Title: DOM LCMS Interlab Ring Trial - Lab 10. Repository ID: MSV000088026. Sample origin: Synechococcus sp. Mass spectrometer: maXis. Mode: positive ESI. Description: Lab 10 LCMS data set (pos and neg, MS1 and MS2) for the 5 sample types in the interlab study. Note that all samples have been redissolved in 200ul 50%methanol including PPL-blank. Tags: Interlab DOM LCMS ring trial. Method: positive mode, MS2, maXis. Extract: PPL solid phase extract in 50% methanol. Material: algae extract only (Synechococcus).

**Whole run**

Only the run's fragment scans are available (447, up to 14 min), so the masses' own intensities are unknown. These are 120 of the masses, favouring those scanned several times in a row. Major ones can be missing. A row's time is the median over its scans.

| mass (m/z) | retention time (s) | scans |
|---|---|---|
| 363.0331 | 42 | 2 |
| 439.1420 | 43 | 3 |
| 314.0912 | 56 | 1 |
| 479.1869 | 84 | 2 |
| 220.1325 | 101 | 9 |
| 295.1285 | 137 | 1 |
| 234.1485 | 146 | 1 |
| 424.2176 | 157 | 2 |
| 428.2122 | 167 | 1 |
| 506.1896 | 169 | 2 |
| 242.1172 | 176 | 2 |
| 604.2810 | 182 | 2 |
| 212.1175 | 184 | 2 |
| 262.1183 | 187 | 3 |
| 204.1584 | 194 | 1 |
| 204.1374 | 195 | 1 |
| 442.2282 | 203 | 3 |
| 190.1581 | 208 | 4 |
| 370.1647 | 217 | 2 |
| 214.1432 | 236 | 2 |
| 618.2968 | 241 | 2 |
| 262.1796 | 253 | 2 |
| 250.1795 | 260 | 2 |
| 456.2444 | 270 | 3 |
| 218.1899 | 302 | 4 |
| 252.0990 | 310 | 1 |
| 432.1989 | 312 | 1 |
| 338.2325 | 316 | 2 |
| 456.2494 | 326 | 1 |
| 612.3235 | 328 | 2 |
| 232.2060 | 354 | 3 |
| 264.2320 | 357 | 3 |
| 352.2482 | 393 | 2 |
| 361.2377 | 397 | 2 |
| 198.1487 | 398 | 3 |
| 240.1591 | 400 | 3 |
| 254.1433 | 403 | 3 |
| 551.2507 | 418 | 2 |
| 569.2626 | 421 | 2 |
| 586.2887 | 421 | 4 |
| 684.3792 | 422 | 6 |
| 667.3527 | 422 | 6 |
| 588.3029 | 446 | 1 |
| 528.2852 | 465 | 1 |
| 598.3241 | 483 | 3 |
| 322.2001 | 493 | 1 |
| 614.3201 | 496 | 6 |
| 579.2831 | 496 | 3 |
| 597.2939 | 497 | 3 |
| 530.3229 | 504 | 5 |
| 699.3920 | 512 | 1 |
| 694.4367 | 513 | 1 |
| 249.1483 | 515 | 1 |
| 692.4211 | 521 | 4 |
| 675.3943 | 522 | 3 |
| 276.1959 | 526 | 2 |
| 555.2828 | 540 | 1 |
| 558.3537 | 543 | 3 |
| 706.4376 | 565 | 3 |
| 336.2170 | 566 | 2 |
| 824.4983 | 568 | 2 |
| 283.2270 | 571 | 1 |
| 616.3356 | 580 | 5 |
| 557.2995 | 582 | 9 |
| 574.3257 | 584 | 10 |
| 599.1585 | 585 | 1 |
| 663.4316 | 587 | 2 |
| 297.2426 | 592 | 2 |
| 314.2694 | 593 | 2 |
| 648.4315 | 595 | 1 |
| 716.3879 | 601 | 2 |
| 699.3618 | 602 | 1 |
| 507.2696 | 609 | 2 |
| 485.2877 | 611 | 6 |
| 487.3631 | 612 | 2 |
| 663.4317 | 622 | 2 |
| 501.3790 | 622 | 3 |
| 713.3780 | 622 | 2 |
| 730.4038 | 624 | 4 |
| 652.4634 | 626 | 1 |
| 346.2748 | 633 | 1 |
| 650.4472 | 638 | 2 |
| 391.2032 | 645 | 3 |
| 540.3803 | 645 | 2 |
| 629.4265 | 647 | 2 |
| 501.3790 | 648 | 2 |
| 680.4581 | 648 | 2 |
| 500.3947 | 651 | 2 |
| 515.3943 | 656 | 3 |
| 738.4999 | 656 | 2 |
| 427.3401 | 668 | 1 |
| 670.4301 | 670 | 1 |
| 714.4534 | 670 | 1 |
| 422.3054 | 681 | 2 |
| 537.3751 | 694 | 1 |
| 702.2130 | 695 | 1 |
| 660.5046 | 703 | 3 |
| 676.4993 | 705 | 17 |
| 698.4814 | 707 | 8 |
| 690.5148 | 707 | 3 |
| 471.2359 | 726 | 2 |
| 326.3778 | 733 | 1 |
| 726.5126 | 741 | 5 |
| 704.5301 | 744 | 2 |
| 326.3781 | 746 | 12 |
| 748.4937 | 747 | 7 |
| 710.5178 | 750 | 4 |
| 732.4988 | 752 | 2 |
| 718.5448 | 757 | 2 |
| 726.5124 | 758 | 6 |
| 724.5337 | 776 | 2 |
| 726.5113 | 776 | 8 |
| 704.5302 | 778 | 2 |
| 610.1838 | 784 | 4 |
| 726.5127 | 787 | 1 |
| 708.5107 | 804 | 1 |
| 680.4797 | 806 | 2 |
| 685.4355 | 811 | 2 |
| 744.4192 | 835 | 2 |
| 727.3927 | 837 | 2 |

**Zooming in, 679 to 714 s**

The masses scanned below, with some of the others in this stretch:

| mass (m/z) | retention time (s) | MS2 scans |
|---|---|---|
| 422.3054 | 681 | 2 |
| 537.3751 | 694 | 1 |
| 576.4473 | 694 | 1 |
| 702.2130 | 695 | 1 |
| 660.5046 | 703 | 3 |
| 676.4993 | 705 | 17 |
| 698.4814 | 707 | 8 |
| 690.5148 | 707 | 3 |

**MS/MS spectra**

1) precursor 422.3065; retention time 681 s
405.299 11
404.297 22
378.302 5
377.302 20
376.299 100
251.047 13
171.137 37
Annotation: Losses from the precursor: CH2O2 to 376.299. Tentative formulas, best first: C28H40NO2+ 0.70. The first would be C28H39NO2 as [M+H]+. If C28H40NO2+: fragments: 376.299 C27H38N+, 171.137 C10H19O2+.

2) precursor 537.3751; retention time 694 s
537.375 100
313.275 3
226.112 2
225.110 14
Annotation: Best ion formula, uncertain: C29H54NaO7+. (p = 0.86).
Peak assignments:
  225.110: C10H18NaO4+
  537.375: precursor

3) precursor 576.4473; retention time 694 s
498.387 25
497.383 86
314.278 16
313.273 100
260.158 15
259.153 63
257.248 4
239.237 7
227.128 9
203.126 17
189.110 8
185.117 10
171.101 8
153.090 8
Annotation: Ion C31H62NO8+, likely [M+NH4]+ of C31H58O8; structure open. (p = 1.00).
Peak assignments:
  153.090: C9H13O2+
  171.101: C9H15O3+
  185.117: C10H17O3+
  203.126: C10H19O4+
  239.237: C16H31O+
  259.153: C13H23O5+
  313.273: C19H37O3+
  497.383: C29H53O6+

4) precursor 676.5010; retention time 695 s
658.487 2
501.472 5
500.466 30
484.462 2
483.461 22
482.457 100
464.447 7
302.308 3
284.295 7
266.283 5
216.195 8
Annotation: Ion C36H70NO10+, likely [M+H]+ of C36H69NO10; structure open. (p = 0.91).
Candidates for C36H69NO10 [M+H]+, with the chance of each:
  CCCCCCCCCCCCCCCC(O)C(COC1OC(C(=O)O)C(O)C(O)C1O)NC(=O)C(O)CCCCCCCCCC (in silico), p=22%
  not listed, p=78%
Peak assignments:
  216.195: C12H26NO2+
  266.283: C18H36N+
  284.295: C18H38NO+
  464.447: C30H58NO2+
  482.457: C30H60NO3+ loss of C6H10O7
  500.466: C30H62NO4+ loss of C6H8O6

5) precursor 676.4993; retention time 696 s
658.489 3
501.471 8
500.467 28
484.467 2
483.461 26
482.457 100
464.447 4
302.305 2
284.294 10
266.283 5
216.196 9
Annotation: Ion C36H70NO10+, likely [M+H]+ of C36H69NO10; structure open. (p = 0.92).
Candidates for C36H69NO10 [M+H]+, with the chance of each:
  CCCCCCCCCCCCCCCC(O)C(COC1OC(C(=O)O)C(O)C(O)C1O)NC(=O)C(O)CCCCCCCCCC (in silico), p=19%
  not listed, p=81%
Peak assignments:
  216.196: C12H26NO2+
  266.283: C18H36N+
  284.294: C18H38NO+
  464.447: C30H58NO2+
  482.457: C30H60NO3+ loss of C6H10O7
  500.467: C30H62NO4+ loss of C6H8O6

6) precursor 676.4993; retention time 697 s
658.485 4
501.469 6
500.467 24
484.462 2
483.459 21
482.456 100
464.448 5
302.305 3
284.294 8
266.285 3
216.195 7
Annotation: Ion C36H70NO10+, likely [M+H]+ of C36H69NO10; structure open. (p = 0.92).
Candidates for C36H69NO10 [M+H]+, with the chance of each:
  CCCCCCCCCCCCCCCC(O)C(COC1OC(C(=O)O)C(O)C(O)C1O)NC(=O)C(O)CCCCCCCCCC (in silico), p=19%
  not listed, p=81%
Peak assignments:
  216.195: C12H26NO2+
  284.294: C18H38NO+
  482.456: C30H60NO3+ loss of C6H10O7
  500.467: C30H62NO4+ loss of C6H8O6

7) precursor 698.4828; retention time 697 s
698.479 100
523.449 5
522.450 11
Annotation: Elutes with scan 4, and the two masses fit one molecule, C36H69NO10, as [M+H]+ there and [M+Na]+ here. That would make the ion C36H69NNaO10+.

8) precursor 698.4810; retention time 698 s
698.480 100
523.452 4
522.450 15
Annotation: Appears at about the same time as scan 4, and the two masses fit one molecule, C36H69NO10, as [M+H]+ there and [M+Na]+ here. The ion is then C36H69NNaO10+.

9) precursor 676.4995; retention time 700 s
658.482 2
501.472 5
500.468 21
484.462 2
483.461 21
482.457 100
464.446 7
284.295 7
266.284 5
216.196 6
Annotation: Ion C36H70NO10+, likely [M+H]+ of C36H69NO10; structure open. (p = 0.91).
Candidates for C36H69NO10 [M+H]+, with the chance of each:
  CCCCCCCCCCCCCCCC(O)C(COC1OC(C(=O)O)C(O)C(O)C1O)NC(=O)C(O)CCCCCCCCCC (in silico), p=22%
  not listed, p=78%
Peak assignments:
  216.196: C12H26NO2+
  266.284: C18H36N+
  284.295: C18H38NO+
  464.446: C30H58NO2+
  482.457: C30H60NO3+ loss of C6H10O7
  500.468: C30H62NO4+ loss of C6H8O6

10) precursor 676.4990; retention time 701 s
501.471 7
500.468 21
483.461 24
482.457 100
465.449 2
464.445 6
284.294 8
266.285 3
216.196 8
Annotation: Ion C36H70NO10+, likely [M+H]+ of C36H69NO10; structure open. (p = 0.91).
Candidates for C36H69NO10 [M+H]+, with the chance of each:
  CCCCCCCCCCCCCCCC(O)C(COC1OC(C(=O)O)C(O)C(O)C1O)NC(=O)C(O)CCCCCCCCCC (in silico), p=19%
  not listed, p=81%
Peak assignments:
  216.196: C12H26NO2+
  284.294: C18H38NO+
  464.445: C30H58NO2+
  482.457: C30H60NO3+ loss of C6H10O7
  500.468: C30H62NO4+ loss of C6H8O6

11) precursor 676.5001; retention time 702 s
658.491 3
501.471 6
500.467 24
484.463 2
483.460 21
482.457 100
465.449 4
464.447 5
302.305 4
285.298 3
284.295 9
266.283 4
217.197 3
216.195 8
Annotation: Ion C36H70NO10+, likely [M+H]+ of C36H69NO10; structure open. (p = 0.92).
Candidates for C36H69NO10 [M+H]+, with the chance of each:
  CCCCCCCCCCCCCCCC(O)C(COC1OC(C(=O)O)C(O)C(O)C1O)NC(=O)C(O)CCCCCCCCCC (in silico), p=19%
  not listed, p=81%
Peak assignments:
  216.195: C12H26NO2+
  266.283: C18H36N+
  284.295: C18H38NO+
  482.457: C30H60NO3+ loss of C6H10O7
  500.467: C30H62NO4+ loss of C6H8O6

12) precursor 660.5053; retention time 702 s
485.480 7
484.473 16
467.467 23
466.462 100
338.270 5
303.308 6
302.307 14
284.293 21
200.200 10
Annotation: Ion C36H70NO9+, likely [M+H]+ of C36H69NO9; structure open. (p = 0.94). Class: Sphingolipids.
Candidates for C36H69NO9 [M+H]+, with the chance of each:
  CCCCCCCCCCCCCCCC(O)C(COC1OC(C(=O)O)C(O)C(O)C1O)NC(=O)CCCCCCCCCCC (in silico), p=20%
  not listed, p=80%
Peak assignments:
  200.200: C12H26NO+
  284.293: C18H38NO+
  466.462: C30H60NO2+ loss of C6H10O7

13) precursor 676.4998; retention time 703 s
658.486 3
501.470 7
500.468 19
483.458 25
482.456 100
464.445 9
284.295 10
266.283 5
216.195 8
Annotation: Ion C36H70NO10+, likely [M+H]+ of C36H69NO10; structure open. (p = 0.92).
Candidates for C36H69NO10 [M+H]+, with the chance of each:
  CCCCCCCCCCCCCCCC(O)C(COC1OC(C(=O)O)C(O)C(O)C1O)NC(=O)C(O)CCCCCCCCCC (in silico), p=19%
  not listed, p=81%
Peak assignments:
  216.195: C12H26NO2+
  266.283: C18H36N+
  284.295: C18H38NO+
  464.445: C30H58NO2+
  482.456: C30H60NO3+ loss of C6H10O7
  500.468: C30H62NO4+ loss of C6H8O6

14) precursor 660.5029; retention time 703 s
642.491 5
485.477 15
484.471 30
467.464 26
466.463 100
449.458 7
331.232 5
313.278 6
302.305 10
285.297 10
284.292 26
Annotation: Ion C36H70NO9+, likely [M+H]+ of C36H69NO9; structure open. (p = 0.90). Class: Sphingolipids.
Candidates for C36H69NO9 [M+H]+, with the chance of each:
  CCCCCCCCCCCCCCCC(O)C(COC1OC(C(=O)O)C(O)C(O)C1O)NC(=O)CCCCCCCCCCC (in silico), p=20%
  not listed, p=80%
Peak assignments:
  302.305: C18H40NO2+
  466.463: C30H60NO2+ loss of C6H10O7
  484.471: C30H62NO3+ loss of C6H8O6
  642.491: C36H68NO8+ loss of H2O

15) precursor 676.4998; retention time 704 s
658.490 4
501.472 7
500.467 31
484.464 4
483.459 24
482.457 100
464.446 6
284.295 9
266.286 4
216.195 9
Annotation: Ion C36H70NO10+, likely [M+H]+ of C36H69NO10; structure open. (p = 0.92).
Candidates for C36H69NO10 [M+H]+, with the chance of each:
  CCCCCCCCCCCCCCCC(O)C(COC1OC(C(=O)O)C(O)C(O)C1O)NC(=O)C(O)CCCCCCCCCC (in silico), p=19%
  not listed, p=81%
Peak assignments:
  216.195: C12H26NO2+
  284.295: C18H38NO+
  464.446: C30H58NO2+
  482.457: C30H60NO3+ loss of C6H10O7
  500.467: C30H62NO4+ loss of C6H8O6
  658.490: C36H68NO9+ loss of H2O

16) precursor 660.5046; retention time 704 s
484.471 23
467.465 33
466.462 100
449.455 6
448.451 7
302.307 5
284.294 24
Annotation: Ion C36H70NO9+, likely [M+H]+ of C36H69NO9; structure open. (p = 0.93). Class: Sphingolipids.
Candidates for C36H69NO9 [M+H]+, with the chance of each:
  CCCCCCCCCCCCCCCC(O)C(COC1OC(C(=O)O)C(O)C(O)C1O)NC(=O)CCCCCCCCCCC (in silico), p=20%
  not listed, p=80%
Peak assignments:
  284.294: C18H38NO+
  448.451: C30H58NO+
  466.462: C30H60NO2+ loss of C6H10O7
  484.471: C30H62NO3+ loss of C6H8O6

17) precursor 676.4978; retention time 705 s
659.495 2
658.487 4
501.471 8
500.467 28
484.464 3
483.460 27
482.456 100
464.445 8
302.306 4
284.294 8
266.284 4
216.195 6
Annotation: Ion C36H70NO10+, likely [M+H]+ of C36H69NO10; structure open. (p = 0.91).
Candidates for C36H69NO10 [M+H]+, with the chance of each:
  CCCCCCCCCCCCCCCC(O)C(COC1OC(C(=O)O)C(O)C(O)C1O)NC(=O)C(O)CCCCCCCCCC (in silico), p=22%
  not listed, p=78%
Peak assignments:
  216.195: C12H26NO2+
  284.294: C18H38NO+
  464.445: C30H58NO2+
  482.456: C30H60NO3+ loss of C6H10O7
  500.467: C30H62NO4+ loss of C6H8O6

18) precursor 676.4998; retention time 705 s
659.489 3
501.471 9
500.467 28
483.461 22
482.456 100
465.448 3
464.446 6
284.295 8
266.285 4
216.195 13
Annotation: Ion C36H70NO10+, likely [M+H]+ of C36H69NO10; structure open. (p = 0.92).
Candidates for C36H69NO10 [M+H]+, with the chance of each:
  CCCCCCCCCCCCCCCC(O)C(COC1OC(C(=O)O)C(O)C(O)C1O)NC(=O)C(O)CCCCCCCCCC (in silico), p=19%
  not listed, p=81%
Peak assignments:
  216.195: C12H26NO2+
  284.295: C18H38NO+
  464.446: C30H58NO2+
  482.456: C30H60NO3+ loss of C6H10O7
  500.467: C30H62NO4+ loss of C6H8O6

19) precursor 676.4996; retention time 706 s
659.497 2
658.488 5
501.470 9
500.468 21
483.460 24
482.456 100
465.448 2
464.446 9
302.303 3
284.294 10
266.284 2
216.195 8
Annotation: Ion C36H70NO10+, likely [M+H]+ of C36H69NO10; structure open. (p = 0.91).
Candidates for C36H69NO10 [M+H]+, with the chance of each:
  CCCCCCCCCCCCCCCC(O)C(COC1OC(C(=O)O)C(O)C(O)C1O)NC(=O)C(O)CCCCCCCCCC (in silico), p=22%
  not listed, p=78%
Peak assignments:
  216.195: C12H26NO2+
  284.294: C18H38NO+
  464.446: C30H58NO2+
  482.456: C30H60NO3+ loss of C6H10O7
  500.468: C30H62NO4+ loss of C6H8O6
  658.488: C36H68NO9+ loss of H2O

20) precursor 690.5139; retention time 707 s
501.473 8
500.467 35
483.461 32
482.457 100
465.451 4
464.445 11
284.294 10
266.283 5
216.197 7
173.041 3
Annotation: Likely the lipid HexCer 31:1;O4 (C37H71NO10, [M+H]+). (p = 0.76).
Peak assignments:
  266.283: C18H36N+
  284.294: C18H38NO+
  464.445: C30H58NO2+
  482.457: C30H60NO3+
  500.467: C30H62NO4+ loss of C7H10O6

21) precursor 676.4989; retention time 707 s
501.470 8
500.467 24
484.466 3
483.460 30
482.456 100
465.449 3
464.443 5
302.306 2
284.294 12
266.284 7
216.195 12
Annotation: Ion C36H70NO10+, likely [M+H]+ of C36H69NO10; structure open. (p = 0.92).
Candidates for C36H69NO10 [M+H]+, with the chance of each:
  CCCCCCCCCCCCCCCC(O)C(COC1OC(C(=O)O)C(O)C(O)C1O)NC(=O)C(O)CCCCCCCCCC (in silico), p=19%
  not listed, p=81%
Peak assignments:
  216.195: C12H26NO2+
  266.284: C18H36N+
  284.294: C18H38NO+
  464.443: C30H58NO2+
  482.456: C30H60NO3+ loss of C6H10O7
  500.467: C30H62NO4+ loss of C6H8O6

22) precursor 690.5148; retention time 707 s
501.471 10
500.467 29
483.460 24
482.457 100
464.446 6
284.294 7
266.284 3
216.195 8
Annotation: Likely the lipid HexCer 31:1;O4 (C37H71NO10, [M+H]+). (p = 0.76).
Peak assignments:
  216.195: C12H26NO2+
  284.294: C18H38NO+
  464.446: C30H58NO2+
  482.457: C30H60NO3+
  500.467: C30H62NO4+ loss of C7H10O6

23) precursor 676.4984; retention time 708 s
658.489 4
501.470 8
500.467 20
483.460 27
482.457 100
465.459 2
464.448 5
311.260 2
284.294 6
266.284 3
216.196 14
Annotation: Ion C36H70NO10+, likely [M+H]+ of C36H69NO10; structure open. (p = 0.91).
Candidates for C36H69NO10 [M+H]+, with the chance of each:
  CCCCCCCCCCCCCCCC(O)C(COC1OC(C(=O)O)C(O)C(O)C1O)NC(=O)C(O)CCCCCCCCCC (in silico), p=22%
  not listed, p=78%
Peak assignments:
  216.196: C12H26NO2+
  284.294: C18H38NO+
  482.457: C30H60NO3+ loss of C6H10O7
  500.467: C30H62NO4+ loss of C6H8O6
  658.489: C36H68NO9+ loss of H2O

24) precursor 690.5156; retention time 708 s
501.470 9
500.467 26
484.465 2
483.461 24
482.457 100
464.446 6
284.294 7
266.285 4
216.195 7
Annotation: Likely the lipid HexCer 31:1;O4 (C37H71NO10, [M+H]+). (p = 0.77).
Peak assignments:
  216.195: C12H26NO2+
  284.294: C18H38NO+
  464.446: C30H58NO2+
  482.457: C30H60NO3+
  500.467: C30H62NO4+ loss of C7H10O6

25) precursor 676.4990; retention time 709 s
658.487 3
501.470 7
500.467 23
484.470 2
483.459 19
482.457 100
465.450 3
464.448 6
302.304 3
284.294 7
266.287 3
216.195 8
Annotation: Ion C36H70NO10+, likely [M+H]+ of C36H69NO10; structure open. (p = 0.92).
Candidates for C36H69NO10 [M+H]+, with the chance of each:
  CCCCCCCCCCCCCCCC(O)C(COC1OC(C(=O)O)C(O)C(O)C1O)NC(=O)C(O)CCCCCCCCCC (in silico), p=19%
  not listed, p=81%
Peak assignments:
  216.195: C12H26NO2+
  284.294: C18H38NO+
  482.457: C30H60NO3+ loss of C6H10O7
  500.467: C30H62NO4+ loss of C6H8O6

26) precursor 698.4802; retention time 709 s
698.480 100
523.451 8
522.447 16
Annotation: This mass peaks at the same time as that of scan 4, and the two masses fit one molecule, C36H69NO10, as [M+H]+ there and [M+Na]+ here. So this ion is probably C36H69NNaO10+.
Peak assignments:
  522.447: C30H61NNaO4+ loss of C6H8O6
  698.480: precursor

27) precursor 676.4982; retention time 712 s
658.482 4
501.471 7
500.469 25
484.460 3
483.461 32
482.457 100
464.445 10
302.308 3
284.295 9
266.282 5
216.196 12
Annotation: Ion C36H70NO10+, likely [M+H]+ of C36H69NO10; structure open. (p = 0.92).
Candidates for C36H69NO10 [M+H]+, with the chance of each:
  CCCCCCCCCCCCCCCC(O)C(COC1OC(C(=O)O)C(O)C(O)C1O)NC(=O)C(O)CCCCCCCCCC (in silico), p=19%
  not listed, p=81%
Peak assignments:
  216.196: C12H26NO2+
  266.282: C18H36N+
  284.295: C18H38NO+
  464.445: C30H58NO2+
  482.457: C30H60NO3+ loss of C6H10O7

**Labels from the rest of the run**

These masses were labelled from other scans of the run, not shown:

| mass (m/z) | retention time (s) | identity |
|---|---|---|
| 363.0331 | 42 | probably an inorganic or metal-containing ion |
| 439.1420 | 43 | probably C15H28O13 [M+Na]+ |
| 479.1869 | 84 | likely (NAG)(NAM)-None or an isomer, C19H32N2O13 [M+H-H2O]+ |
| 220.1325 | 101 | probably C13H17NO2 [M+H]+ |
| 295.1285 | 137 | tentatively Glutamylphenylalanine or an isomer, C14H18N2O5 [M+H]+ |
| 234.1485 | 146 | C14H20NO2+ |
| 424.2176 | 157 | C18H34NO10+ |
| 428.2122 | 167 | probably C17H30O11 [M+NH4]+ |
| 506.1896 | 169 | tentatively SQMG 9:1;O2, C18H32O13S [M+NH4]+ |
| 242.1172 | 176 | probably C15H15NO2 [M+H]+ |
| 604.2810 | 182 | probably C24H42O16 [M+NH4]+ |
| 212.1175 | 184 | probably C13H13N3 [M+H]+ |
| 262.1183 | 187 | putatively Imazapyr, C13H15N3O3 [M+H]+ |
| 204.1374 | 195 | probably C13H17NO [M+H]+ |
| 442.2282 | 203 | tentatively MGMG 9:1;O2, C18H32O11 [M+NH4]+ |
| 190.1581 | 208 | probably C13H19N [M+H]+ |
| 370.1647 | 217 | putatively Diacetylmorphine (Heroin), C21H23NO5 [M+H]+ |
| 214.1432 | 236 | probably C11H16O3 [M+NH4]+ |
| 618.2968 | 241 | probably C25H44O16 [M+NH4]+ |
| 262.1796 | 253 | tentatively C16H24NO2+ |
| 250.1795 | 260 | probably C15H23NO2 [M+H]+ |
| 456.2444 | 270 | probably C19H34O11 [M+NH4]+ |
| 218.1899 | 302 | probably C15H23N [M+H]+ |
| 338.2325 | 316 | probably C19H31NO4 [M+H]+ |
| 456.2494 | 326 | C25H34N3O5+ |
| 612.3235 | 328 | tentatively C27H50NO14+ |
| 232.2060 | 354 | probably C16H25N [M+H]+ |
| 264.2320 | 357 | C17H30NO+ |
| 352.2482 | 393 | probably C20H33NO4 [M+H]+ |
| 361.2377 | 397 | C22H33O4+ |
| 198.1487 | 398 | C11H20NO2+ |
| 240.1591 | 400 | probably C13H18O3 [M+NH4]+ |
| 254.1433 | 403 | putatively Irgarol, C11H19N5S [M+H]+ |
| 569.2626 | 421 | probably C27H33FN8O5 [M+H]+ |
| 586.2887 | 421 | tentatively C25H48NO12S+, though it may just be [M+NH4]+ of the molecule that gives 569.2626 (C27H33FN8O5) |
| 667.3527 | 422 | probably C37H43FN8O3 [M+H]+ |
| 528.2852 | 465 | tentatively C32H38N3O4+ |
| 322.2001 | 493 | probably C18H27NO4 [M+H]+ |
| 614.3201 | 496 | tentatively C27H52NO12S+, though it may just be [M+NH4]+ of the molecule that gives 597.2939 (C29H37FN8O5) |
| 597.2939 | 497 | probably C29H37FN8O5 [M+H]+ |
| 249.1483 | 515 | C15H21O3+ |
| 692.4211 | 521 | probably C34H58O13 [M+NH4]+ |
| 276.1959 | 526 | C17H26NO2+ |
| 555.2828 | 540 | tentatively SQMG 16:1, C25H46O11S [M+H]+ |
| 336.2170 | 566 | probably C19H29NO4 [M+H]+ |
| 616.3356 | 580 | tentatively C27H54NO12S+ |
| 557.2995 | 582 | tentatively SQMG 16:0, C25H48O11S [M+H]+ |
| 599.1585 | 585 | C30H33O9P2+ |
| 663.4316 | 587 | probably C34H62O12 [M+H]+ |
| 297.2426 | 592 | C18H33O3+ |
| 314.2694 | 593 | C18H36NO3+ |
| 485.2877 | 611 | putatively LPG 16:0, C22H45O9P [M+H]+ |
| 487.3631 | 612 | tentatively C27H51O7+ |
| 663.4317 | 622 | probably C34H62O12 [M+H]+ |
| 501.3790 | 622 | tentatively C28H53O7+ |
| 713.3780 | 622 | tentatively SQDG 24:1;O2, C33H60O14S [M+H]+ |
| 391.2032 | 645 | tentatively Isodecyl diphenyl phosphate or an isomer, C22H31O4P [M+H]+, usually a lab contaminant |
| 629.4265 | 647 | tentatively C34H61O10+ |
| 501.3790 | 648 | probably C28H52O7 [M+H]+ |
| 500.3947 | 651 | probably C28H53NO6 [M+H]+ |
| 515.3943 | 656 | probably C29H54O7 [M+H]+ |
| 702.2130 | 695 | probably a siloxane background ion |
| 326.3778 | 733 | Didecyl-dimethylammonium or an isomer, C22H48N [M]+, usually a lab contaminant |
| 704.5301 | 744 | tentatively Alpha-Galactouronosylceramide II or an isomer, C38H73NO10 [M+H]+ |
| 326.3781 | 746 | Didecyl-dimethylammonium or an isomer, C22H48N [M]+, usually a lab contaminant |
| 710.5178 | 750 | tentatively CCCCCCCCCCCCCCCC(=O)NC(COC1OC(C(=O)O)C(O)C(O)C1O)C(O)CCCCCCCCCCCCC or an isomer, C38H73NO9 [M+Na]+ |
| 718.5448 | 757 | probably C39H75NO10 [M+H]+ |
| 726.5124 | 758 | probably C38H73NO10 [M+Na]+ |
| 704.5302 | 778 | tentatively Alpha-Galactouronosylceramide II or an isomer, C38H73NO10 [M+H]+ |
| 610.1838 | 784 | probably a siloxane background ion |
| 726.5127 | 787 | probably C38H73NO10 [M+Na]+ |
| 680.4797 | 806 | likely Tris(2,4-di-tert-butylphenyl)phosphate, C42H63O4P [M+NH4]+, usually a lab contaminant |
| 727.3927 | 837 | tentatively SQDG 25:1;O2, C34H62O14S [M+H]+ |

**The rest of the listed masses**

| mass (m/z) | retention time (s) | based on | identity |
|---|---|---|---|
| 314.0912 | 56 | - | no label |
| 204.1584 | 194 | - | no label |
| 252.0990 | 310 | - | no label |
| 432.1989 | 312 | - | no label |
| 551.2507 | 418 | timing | probably [M+H-H2O]+ of the molecule that gives 569.2626 (C27H33FN8O5) |
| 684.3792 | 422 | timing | probably [M+NH4]+ of the molecule that gives 667.3527 (C37H43FN8O3) |
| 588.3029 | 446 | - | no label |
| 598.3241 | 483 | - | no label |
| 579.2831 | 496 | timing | probably [M+H-H2O]+ of the molecule that gives 597.2939 (C29H37FN8O5) |
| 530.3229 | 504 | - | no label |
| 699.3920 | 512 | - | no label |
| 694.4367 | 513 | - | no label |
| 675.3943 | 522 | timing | probably [M+H]+ of the molecule that gives 692.4211 (C34H58O13) |
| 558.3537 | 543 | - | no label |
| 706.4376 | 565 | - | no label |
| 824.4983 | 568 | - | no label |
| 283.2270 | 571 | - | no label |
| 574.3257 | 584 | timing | probably [M+NH4]+ of the molecule that gives 557.2995 (tentatively SQMG 16:0) |
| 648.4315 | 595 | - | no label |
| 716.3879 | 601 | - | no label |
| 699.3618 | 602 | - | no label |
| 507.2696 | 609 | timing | probably [M+Na]+ of the molecule that gives 485.2877 (putatively LPG 16:0) |
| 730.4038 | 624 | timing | probably [M+NH4]+ of the molecule that gives 713.3780 (tentatively SQDG 24:1;O2) |
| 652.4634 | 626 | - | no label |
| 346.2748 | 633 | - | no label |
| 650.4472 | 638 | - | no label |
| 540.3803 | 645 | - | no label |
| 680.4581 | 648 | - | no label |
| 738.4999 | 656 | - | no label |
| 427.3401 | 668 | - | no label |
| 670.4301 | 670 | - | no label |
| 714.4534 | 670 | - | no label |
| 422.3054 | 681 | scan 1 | no label |
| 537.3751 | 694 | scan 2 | tentatively C29H54NaO7+ |
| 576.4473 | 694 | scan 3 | probably C31H58O8 [M+NH4]+ |
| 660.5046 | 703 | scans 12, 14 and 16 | probably C36H69NO9 [M+H]+ |
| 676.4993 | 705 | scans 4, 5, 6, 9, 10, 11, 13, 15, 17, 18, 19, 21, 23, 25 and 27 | probably C36H69NO10 [M+H]+ |
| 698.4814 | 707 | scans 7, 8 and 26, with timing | probably [M+Na]+ of the molecule that gives 676.4993 (C36H69NO10) |
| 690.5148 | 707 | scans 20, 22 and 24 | likely HexCer 31:1;O4, C37H71NO10 [M+H]+ |
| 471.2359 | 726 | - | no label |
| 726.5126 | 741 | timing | probably [M+Na]+ of the molecule that gives 704.5301 (tentatively Alpha-Galactouronosylceramide II or an isomer) |
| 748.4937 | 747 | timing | probably [M+2Na-H]+ of the molecule that gives 704.5301 (tentatively Alpha-Galactouronosylceramide II or an isomer) |
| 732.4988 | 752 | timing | probably [M+2Na-H]+ of the molecule that gives 710.5178 (C38H73NO9) |
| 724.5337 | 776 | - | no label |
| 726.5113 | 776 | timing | probably [M+Na]+ of the molecule that gives 704.5302 (tentatively Alpha-Galactouronosylceramide II or an isomer) |
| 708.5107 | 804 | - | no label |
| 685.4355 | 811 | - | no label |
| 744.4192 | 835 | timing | probably [M+NH4]+ of the molecule that gives 727.3927 (tentatively SQDG 25:1;O2) |

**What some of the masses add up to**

- At 421 s, 2 masses probably come from one molecule, C27H33FN8O5: 569.2626 [M+H]+ and 551.2507 [M+H-H2O]+.
- At 422 s, 2 masses probably come from one molecule, C37H43FN8O3: 667.3527 [M+H]+ and 684.3792 [M+NH4]+.
- At 497 s, 2 masses probably come from one molecule, C29H37FN8O5: 597.2939 [M+H]+ and 579.2831 [M+H-H2O]+.
- At 521 s, 2 masses probably come from one molecule, C34H58O13: 692.4211 [M+NH4]+ and 675.3943 [M+H]+.
- At 582 s, 2 masses probably come from one molecule, tentatively SQMG 16:0 (C25H48O11S): 557.2995 [M+H]+ and 574.3257 [M+NH4]+.
- At 611 s, 2 masses probably come from one molecule, putatively LPG 16:0 (C22H45O9P): 485.2877 [M+H]+ and 507.2696 [M+Na]+.
- At 622 s, 2 masses probably come from one molecule, tentatively SQDG 24:1;O2 (C33H60O14S): 713.3780 [M+H]+ and 730.4038 [M+NH4]+.
- At 705 s, 2 masses probably come from one molecule, C36H69NO10: 676.4993 [M+H]+ and 698.4814 [M+Na]+.
- At 744 s, 3 masses probably come from one molecule, tentatively Alpha-Galactouronosylceramide II or an isomer (C38H73NO10): 704.5301 [M+H]+, 726.5126 [M+Na]+ and 748.4937 [M+2Na-H]+.
- At 750 s, 2 masses probably come from one molecule, tentatively CCCCCCCCCCCCCCCC(=O)NC(COC1OC(C(=O)O)C(O)C(O)C1O)C(O)CCCCCCCCCCCCC or an isomer (C38H73NO9): 710.5178 [M+Na]+ and 732.4988 [M+2Na-H]+.
- At 778 s, 2 masses probably come from one molecule, tentatively Alpha-Galactouronosylceramide II or an isomer (C38H73NO10): 704.5302 [M+H]+ and 726.5113 [M+Na]+.
- At 837 s, 2 masses probably come from one molecule, tentatively SQDG 25:1;O2 (C34H62O14S): 727.3927 [M+H]+ and 744.4192 [M+NH4]+.